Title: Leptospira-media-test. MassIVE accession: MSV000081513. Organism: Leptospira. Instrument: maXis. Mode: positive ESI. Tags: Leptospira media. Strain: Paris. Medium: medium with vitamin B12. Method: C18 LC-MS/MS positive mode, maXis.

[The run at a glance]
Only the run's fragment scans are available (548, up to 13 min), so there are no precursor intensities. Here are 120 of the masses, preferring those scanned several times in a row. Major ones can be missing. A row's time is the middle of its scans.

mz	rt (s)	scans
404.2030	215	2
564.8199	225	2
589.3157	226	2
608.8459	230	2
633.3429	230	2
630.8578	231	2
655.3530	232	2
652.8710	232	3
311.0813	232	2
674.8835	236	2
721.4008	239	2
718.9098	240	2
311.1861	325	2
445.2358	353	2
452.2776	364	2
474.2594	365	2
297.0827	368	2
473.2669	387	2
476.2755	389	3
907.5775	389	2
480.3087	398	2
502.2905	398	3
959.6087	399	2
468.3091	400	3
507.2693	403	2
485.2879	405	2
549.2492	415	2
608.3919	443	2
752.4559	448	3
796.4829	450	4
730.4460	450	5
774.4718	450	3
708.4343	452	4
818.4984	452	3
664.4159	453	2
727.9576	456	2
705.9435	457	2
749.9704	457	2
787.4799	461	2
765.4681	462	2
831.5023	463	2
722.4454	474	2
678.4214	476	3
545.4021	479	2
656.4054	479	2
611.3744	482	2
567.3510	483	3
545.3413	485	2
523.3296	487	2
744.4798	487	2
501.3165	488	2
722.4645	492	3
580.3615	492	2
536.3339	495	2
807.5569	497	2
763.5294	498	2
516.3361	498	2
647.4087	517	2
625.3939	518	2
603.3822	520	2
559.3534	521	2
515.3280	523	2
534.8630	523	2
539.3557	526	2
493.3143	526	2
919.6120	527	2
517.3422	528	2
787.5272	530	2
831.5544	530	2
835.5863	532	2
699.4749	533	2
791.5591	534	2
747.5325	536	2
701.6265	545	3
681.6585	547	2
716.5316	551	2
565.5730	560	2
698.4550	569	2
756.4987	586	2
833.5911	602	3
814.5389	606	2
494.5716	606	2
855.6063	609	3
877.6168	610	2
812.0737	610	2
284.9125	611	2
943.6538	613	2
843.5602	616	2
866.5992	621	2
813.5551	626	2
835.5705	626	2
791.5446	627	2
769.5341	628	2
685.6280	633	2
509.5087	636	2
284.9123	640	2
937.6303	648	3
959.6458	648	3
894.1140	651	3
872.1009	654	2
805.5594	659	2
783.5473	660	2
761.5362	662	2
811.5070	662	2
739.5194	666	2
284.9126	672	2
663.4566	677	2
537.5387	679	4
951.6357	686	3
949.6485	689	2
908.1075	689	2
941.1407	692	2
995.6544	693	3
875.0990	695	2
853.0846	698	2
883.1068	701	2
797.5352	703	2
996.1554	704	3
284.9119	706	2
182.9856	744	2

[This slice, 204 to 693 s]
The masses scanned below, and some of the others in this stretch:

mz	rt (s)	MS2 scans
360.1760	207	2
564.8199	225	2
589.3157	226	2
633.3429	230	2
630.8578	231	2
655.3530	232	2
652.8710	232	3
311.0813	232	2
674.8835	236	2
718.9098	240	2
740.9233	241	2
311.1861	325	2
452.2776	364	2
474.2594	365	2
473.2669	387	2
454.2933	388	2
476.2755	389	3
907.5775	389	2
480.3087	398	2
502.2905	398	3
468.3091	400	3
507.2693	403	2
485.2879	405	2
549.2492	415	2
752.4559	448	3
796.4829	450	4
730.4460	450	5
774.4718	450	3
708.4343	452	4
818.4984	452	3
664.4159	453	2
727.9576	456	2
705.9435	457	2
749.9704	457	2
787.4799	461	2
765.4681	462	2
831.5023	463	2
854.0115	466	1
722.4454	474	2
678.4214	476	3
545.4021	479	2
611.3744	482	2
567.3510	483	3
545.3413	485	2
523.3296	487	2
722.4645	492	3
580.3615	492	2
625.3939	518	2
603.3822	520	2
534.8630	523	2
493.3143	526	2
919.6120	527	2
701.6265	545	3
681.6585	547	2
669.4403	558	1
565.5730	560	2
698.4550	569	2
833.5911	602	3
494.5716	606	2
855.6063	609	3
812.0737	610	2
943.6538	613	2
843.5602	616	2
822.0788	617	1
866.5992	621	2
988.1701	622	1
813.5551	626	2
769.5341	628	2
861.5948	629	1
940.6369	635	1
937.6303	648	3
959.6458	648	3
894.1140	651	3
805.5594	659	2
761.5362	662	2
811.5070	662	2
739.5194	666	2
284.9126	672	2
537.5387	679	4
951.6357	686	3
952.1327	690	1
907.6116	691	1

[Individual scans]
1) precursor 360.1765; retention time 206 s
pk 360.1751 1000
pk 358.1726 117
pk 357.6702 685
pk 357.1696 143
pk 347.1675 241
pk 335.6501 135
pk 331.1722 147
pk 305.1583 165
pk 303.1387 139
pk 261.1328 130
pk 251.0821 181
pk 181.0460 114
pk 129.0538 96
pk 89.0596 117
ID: Best ion formula, uncertain: C24H23FNO+. This scan alone may not settle the call.

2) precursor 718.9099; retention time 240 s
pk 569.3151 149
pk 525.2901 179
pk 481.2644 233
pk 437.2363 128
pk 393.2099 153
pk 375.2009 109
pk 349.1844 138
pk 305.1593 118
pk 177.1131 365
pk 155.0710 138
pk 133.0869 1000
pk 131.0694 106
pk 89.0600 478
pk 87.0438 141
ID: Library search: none. No formula scored well. Low-mass fragments fit 155.0710 C8H11O3+, 89.0600 C4H9O2+, 87.0438 C4H7O2+.

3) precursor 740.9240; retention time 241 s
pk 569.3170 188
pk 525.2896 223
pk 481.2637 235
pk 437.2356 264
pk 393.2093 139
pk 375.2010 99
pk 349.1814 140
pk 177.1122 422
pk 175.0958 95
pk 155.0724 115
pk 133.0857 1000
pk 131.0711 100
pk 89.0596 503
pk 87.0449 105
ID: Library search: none. No formula scored well. Low-mass fragments fit 89.0596 C4H9O2+.

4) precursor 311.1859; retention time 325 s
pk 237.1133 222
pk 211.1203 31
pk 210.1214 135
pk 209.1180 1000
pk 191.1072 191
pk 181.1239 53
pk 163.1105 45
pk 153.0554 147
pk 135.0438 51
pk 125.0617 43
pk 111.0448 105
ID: Best ion formula, uncertain: C17H27O5+. This scan alone may not settle the call. Estimated probability 0.72.
Assigned peaks:
  111.0448 C6H7O2+
  135.0438 C8H7O2+
  153.0554 C8H9O3+
  191.1072 C12H15O2+
  209.1180 C12H17O3+

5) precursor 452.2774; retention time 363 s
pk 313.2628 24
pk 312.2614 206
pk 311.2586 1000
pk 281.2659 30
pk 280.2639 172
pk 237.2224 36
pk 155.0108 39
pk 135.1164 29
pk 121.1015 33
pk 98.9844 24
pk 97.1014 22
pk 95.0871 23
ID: lysophosphatidylethanolamine; LPE 16:1; C21H42NO7P; [M+H]+.
Assigned peaks:
  280.2639 C18H34NO+
  311.2586 C19H35O3+

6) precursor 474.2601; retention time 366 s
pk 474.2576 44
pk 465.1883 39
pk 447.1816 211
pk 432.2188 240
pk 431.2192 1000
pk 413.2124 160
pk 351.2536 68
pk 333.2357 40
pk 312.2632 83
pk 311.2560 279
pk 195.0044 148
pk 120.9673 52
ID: Comes out with scan 5, and the two masses fit one molecule, C21H42NO7P, as [M+H]+ there and [M+Na]+ here. The ion is then C21H42NNaO7P+.

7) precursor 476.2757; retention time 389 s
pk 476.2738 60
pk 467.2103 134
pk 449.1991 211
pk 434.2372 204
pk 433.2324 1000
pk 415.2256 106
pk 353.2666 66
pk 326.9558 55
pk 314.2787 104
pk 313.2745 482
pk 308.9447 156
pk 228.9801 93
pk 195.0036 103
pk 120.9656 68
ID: A weak lead: LPE 16:0, C21H44NO7P, [M+Na]+. Estimated probability 0.59.
Assigned peaks:
  195.0036 C3H9NaO6P+
  313.2745 C19H37O3+
  353.2666 C19H38NaO4+
  433.2324 C19H39NaO7P+
  476.2738 C21H44NNaO7P+ precursor

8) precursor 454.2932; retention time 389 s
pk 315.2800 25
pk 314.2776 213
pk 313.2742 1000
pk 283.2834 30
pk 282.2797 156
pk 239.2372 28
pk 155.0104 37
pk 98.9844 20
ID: Appears at about the same time as scan 7, and the two masses fit one molecule, C21H44NO7P, as [M+Na]+ there and [M+H]+ here. Lipid: LPE 16:0 (C21H44NO7P, [M+H]+).
Assigned peaks:
  282.2797 C18H36NO+
  313.2742 C19H37O3+

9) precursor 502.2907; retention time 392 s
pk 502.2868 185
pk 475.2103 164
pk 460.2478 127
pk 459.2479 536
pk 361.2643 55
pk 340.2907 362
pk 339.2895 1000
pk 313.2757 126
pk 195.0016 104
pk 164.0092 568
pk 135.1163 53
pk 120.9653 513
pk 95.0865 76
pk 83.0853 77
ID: Probably LPE 18:1, C23H46NO7P, as [M+Na]+. This ion alone may not settle the call. Estimated probability 0.83.
Assigned peaks:
  83.0853 C6H11+
  135.1163 C10H15+
  164.0092 C2H8NNaO4P+
  313.2757 C22H35N+•
  339.2895 C21H39O3+
  459.2479 C21H41NaO7P+
  502.2868 C23H46NNaO7P+ precursor

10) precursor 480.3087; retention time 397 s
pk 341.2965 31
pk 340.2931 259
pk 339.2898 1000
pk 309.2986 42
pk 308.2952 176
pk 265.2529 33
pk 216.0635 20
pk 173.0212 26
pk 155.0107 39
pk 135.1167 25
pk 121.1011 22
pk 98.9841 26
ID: Appears at about the same time as scan 9, and together they fit one molecule, C23H46NO7P, as [M+Na]+ there and [M+H]+ here. LPE 18:1, C23H46NO7P, [M+H]+; lysophosphatidylethanolamine by its class-specific fragments.
Assigned peaks:
  308.2952 C20H38NO+
  339.2898 C21H39O3+

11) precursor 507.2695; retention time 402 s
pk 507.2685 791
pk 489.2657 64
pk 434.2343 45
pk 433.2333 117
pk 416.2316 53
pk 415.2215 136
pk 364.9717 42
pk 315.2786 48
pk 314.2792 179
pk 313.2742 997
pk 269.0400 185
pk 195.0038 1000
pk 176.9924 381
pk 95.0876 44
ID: Composition C22H45NaO9P+; not identified further. Estimated probability 1.00. Class: Glycerophospholipids.
Assigned peaks:
  176.9924 C3H7NaO5P+
  269.0400 C6H15NaO8P+
  313.2742 C19H37O3+
  415.2215 C19H37NaO6P+
  507.2685 C22H45NaO9P+ precursor

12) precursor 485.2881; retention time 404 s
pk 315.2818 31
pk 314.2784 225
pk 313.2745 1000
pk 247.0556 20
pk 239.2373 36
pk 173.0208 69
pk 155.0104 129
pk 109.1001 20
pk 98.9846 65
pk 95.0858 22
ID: LPG 16:0, C22H45O9P, [M+H]+ (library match). Compound class: lysophosphatidylglycerol.
Assigned peaks:
  155.0104 C3H8O5P+
  173.0208 C3H10O6P+
  239.2373 C16H31O+
  313.2745 C19H37O3+

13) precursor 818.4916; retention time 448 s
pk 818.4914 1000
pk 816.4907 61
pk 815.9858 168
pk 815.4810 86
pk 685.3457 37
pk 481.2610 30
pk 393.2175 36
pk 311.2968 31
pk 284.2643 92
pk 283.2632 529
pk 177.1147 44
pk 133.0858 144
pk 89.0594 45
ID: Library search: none. No formula scored well. Low-mass fragments fit 89.0594 C4H9O2+.

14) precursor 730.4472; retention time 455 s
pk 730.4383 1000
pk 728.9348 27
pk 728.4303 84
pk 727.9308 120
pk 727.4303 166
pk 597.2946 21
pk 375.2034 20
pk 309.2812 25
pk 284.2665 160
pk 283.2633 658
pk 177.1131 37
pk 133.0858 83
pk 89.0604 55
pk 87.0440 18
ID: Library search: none. No formula scored well. Low-mass fragments fit 89.0604 C4H9O2+.

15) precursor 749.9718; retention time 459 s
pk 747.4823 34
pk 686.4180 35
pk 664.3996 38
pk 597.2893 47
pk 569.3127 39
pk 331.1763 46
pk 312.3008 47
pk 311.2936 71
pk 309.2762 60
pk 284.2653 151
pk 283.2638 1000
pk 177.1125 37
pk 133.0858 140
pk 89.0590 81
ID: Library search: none. No formula scored well. Low-mass fragments fit 89.0590 C4H9O2+.

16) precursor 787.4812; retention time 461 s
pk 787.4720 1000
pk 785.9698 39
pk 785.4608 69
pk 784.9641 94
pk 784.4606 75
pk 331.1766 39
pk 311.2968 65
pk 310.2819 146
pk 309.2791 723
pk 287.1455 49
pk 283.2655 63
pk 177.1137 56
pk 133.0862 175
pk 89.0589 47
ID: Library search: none. No formula scored well. Low-mass fragments fit 89.0589 C4H9O2+.

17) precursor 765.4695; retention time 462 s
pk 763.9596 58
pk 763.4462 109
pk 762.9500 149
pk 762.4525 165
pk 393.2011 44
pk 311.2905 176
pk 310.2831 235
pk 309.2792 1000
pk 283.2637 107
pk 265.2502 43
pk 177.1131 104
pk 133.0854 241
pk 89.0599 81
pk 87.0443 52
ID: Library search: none. No formula scored well. Low-mass fragments fit 89.0599 C4H9O2+, 87.0443 C4H7O2+.

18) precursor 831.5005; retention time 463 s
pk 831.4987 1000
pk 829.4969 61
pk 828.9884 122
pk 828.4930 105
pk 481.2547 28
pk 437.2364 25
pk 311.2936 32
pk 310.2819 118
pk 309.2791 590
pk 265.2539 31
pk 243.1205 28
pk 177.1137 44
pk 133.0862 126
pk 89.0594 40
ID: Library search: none. No formula scored well. Low-mass fragments fit 89.0594 C4H9O2+.

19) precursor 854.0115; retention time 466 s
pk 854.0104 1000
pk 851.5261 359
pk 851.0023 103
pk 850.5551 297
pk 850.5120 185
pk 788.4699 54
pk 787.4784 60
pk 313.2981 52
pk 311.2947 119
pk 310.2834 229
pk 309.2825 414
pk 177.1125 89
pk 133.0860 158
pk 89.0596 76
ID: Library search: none. No formula scored well. Low-mass fragments fit 89.0596 C4H9O2+.

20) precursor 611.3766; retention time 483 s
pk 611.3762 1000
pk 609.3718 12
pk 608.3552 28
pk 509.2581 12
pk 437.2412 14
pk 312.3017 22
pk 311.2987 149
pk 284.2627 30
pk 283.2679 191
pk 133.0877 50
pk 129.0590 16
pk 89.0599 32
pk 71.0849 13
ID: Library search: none. No formula scored well. Low-mass fragments fit 89.0599 C4H9O2+, 71.0849 C5H11+.

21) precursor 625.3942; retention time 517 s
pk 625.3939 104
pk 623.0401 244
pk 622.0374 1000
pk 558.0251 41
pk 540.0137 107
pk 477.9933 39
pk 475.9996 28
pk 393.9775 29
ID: Best ion formula, uncertain: C34H57O10+. This spectrum alone may not be enough to confirm it. Much of the strong signal is not assigned to this ion.

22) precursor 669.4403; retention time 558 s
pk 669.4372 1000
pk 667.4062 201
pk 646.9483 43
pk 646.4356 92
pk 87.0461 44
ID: Best ion formula, uncertain: C40H61O8+. This scan alone may not settle the call.

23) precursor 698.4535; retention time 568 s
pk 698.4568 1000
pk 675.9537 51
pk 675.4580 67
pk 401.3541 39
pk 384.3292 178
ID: Likely siloxane background ion. This scan alone may not settle the call. Estimated probability 0.93.

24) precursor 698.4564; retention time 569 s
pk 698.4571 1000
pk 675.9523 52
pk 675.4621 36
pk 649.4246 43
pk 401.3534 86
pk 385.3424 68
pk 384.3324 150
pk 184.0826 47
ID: Likely siloxane background ion. This scan alone may not settle the call. Estimated probability 0.93.

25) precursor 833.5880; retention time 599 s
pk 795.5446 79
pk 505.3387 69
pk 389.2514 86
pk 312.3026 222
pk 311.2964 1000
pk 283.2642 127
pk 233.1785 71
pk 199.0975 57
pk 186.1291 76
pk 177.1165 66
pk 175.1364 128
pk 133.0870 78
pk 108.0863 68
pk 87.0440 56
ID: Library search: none. No formula scored well. Low-mass fragments fit 87.0440 C4H7O2+.

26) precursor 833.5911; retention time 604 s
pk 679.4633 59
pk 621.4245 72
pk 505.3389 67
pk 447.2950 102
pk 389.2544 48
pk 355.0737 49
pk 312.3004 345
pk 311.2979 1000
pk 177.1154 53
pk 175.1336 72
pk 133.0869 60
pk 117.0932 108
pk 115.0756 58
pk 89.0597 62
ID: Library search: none. No formula scored well. Low-mass fragments fit 115.0756 C6H11O2+, 89.0597 C4H9O2+.

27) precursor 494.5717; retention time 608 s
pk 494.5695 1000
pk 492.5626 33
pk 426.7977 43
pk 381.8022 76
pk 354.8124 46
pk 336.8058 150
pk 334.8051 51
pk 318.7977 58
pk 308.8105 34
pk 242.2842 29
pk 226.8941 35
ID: Likely inorganic or metal-containing ion. Estimated probability 0.80.

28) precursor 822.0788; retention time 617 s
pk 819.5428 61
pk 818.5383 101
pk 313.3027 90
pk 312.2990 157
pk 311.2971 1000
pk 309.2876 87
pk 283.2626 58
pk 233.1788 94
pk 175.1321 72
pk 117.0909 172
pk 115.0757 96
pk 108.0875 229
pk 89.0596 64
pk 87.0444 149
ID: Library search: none. No formula scored well. Low-mass fragments fit 117.0909 C6H13O2+, 115.0757 C6H11O2+, 89.0596 C4H9O2+, 87.0444 C4H7O2+.

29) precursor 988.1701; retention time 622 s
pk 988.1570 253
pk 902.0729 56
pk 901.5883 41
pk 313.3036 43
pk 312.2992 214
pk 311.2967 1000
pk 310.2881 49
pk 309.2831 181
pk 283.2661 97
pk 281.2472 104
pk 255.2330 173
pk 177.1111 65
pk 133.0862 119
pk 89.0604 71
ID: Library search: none. No formula scored well. Low-mass fragments fit 89.0604 C4H9O2+.

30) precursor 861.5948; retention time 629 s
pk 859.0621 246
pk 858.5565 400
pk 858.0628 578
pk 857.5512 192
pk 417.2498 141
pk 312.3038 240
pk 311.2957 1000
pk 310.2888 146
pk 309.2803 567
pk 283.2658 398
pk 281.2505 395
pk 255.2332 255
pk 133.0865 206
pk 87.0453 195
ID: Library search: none. No formula scored well.

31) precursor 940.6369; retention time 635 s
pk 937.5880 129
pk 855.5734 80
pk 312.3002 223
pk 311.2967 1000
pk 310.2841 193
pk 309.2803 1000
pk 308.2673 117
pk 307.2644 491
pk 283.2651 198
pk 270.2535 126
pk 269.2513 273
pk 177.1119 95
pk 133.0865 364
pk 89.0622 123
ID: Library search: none. No formula scored well.

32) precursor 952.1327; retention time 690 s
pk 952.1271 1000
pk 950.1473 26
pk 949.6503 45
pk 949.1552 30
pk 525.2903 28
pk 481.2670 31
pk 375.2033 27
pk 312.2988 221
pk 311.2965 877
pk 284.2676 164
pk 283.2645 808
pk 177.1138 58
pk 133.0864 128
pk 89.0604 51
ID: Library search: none. No formula scored well. Low-mass fragments fit 89.0604 C4H9O2+.

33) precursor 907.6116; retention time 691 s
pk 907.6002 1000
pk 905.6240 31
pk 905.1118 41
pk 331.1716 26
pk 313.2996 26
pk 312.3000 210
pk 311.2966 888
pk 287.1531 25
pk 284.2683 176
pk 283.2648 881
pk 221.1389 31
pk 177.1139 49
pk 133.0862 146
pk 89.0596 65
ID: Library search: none. No formula scored well. Low-mass fragments fit 89.0596 C4H9O2+.

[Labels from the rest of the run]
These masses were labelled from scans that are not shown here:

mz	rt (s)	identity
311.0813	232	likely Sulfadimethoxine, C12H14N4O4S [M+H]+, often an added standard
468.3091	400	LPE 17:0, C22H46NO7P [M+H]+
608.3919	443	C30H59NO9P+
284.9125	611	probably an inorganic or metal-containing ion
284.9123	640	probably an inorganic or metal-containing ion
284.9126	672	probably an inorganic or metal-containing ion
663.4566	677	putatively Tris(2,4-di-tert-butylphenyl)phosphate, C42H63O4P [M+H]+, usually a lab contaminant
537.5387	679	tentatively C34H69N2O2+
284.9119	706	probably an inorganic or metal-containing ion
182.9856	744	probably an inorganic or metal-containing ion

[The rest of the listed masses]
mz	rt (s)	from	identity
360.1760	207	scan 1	tentatively C24H23FNO+
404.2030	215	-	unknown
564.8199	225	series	likely an ethoxylated polymer, in a series 44.026 Da apart in neutral mass
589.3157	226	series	likely an ethoxylated polymer, in a series 44.026 Da apart in neutral mass
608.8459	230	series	likely an ethoxylated polymer, in a series 44.026 Da apart in neutral mass
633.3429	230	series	likely an ethoxylated polymer, in a series 44.026 Da apart in neutral mass
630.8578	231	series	likely an ethoxylated polymer, in a series 44.026 Da apart in neutral mass
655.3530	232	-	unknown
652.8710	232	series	likely an ethoxylated polymer, in a series 44.026 Da apart in neutral mass
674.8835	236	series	likely an ethoxylated polymer, in a series 44.026 Da apart in neutral mass
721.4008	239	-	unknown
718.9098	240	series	likely an ethoxylated polymer, in a series 44.026 Da apart in neutral mass
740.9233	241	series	likely an ethoxylated polymer, in a series 44.026 Da apart in neutral mass
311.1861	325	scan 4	tentatively C17H27O5+
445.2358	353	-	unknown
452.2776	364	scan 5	LPE 16:1, C21H42NO7P [M+H]+
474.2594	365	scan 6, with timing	probably [M+Na]+ of the molecule that gives 452.2776 (LPE 16:1)
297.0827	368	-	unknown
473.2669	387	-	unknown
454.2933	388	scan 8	LPE 16:0, C21H44NO7P [M+H]+
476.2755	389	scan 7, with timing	probably [M+Na]+ of the molecule that gives 454.2933 (LPE 16:0)
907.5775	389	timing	probably [2M+H]+ of the molecule that gives 454.2933 (LPE 16:0)
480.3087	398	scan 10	LPE 18:1, C23H46NO7P [M+H]+
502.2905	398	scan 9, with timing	probably [M+Na]+ of the molecule that gives 480.3087 (LPE 18:1)
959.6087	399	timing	probably [2M+H]+ of the molecule that gives 480.3087 (LPE 18:1)
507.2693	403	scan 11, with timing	probably [M+Na]+ of the molecule that gives 485.2879 (putatively LPG 16:0)
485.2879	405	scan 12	putatively LPG 16:0, C22H45O9P [M+H]+
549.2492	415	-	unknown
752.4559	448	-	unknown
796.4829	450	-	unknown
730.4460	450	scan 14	unknown
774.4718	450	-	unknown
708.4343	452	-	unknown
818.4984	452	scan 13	unknown
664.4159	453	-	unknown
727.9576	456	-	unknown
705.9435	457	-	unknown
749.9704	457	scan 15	unknown
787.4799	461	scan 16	unknown
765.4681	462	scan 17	unknown
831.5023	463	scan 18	unknown
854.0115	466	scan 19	unknown
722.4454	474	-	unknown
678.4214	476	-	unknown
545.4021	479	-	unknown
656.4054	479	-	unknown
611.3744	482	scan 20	unknown
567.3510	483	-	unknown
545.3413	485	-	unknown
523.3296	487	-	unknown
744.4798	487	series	likely an ethoxylated polymer, in a series 44.026 Da apart in neutral mass
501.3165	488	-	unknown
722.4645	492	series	likely an ethoxylated polymer, in a series 44.026 Da apart in neutral mass
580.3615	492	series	likely an ethoxylated polymer, in a series 44.026 Da apart in neutral mass
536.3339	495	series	likely an ethoxylated polymer, in a series 44.026 Da apart in neutral mass
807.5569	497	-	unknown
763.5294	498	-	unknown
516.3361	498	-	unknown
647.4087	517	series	likely an ethoxylated polymer, in a series 44.026 Da apart in neutral mass
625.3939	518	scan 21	tentatively C34H57O10+ (the spectrum may be mixed), in a PEG-type series, so probably a contaminant
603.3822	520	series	likely an ethoxylated polymer, in a series 44.026 Da apart in neutral mass
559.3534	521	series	likely an ethoxylated polymer, in a series 44.026 Da apart in neutral mass
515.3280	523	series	likely an ethoxylated polymer, in a series 44.026 Da apart in neutral mass
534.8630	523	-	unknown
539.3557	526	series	likely an ethoxylated polymer, in a series 44.026 Da apart in neutral mass
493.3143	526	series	likely an ethoxylated polymer, in a series 44.026 Da apart in neutral mass
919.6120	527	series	likely an ethoxylated polymer, in a series 44.026 Da apart in neutral mass
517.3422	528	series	likely an ethoxylated polymer, in a series 44.026 Da apart in neutral mass
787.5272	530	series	likely an ethoxylated polymer, in a series 44.026 Da apart in neutral mass
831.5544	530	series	likely an ethoxylated polymer, in a series 44.026 Da apart in neutral mass
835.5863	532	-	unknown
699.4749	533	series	likely an ethoxylated polymer, in a series 44.026 Da apart in neutral mass
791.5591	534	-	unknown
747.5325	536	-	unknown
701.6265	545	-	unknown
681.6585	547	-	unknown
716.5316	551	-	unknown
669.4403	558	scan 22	tentatively C40H61O8+
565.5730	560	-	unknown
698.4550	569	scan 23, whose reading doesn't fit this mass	unknown
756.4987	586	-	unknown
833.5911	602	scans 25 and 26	unknown
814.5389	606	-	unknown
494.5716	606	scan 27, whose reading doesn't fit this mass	unknown
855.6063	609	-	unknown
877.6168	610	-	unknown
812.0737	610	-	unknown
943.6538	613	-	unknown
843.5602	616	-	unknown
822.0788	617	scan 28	unknown
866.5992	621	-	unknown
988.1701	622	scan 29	unknown
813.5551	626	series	likely an ethoxylated polymer, in a series 44.026 Da apart in neutral mass
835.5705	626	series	likely an ethoxylated polymer, in a series 44.026 Da apart in neutral mass
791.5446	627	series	likely an ethoxylated polymer, in a series 44.026 Da apart in neutral mass
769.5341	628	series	likely an ethoxylated polymer, in a series 44.026 Da apart in neutral mass
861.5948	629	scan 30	unknown
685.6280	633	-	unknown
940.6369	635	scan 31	unknown
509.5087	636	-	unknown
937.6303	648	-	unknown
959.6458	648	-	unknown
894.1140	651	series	likely an ethoxylated polymer, in a series 44.026 Da apart in neutral mass
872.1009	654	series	likely an ethoxylated polymer, in a series 44.026 Da apart in neutral mass
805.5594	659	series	likely an ethoxylated polymer, in a series 44.026 Da apart in neutral mass
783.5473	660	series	likely an ethoxylated polymer, in a series 44.026 Da apart in neutral mass
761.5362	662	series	likely an ethoxylated polymer, in a series 44.026 Da apart in neutral mass
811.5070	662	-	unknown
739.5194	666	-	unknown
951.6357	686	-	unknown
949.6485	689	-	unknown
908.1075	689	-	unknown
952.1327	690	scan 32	unknown
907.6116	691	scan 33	unknown
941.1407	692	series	likely an ethoxylated polymer, in a series 44.026 Da apart in neutral mass
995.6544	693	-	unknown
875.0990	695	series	likely an ethoxylated polymer, in a series 44.026 Da apart in neutral mass
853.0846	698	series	likely an ethoxylated polymer, in a series 44.026 Da apart in neutral mass
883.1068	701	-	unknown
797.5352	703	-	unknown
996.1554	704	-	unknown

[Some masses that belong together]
- At 364 s, 2 masses probably come from one molecule, LPE 16:1 (C21H42NO7P): 452.2776 [M+H]+ and 474.2594 [M+Na]+.
- At 388 s, 3 masses probably come from one molecule, LPE 16:0 (C21H44NO7P): 454.2933 [M+H]+, 476.2755 [M+Na]+ and 907.5775 [2M+H]+.
- At 398 s, 3 masses probably come from one molecule, LPE 18:1 (C23H46NO7P): 480.3087 [M+H]+, 502.2905 [M+Na]+ and 959.6087 [2M+H]+.
- At 405 s, 2 masses probably come from one molecule, putatively LPG 16:0 (C22H45O9P): 485.2879 [M+H]+ and 507.2693 [M+Na]+.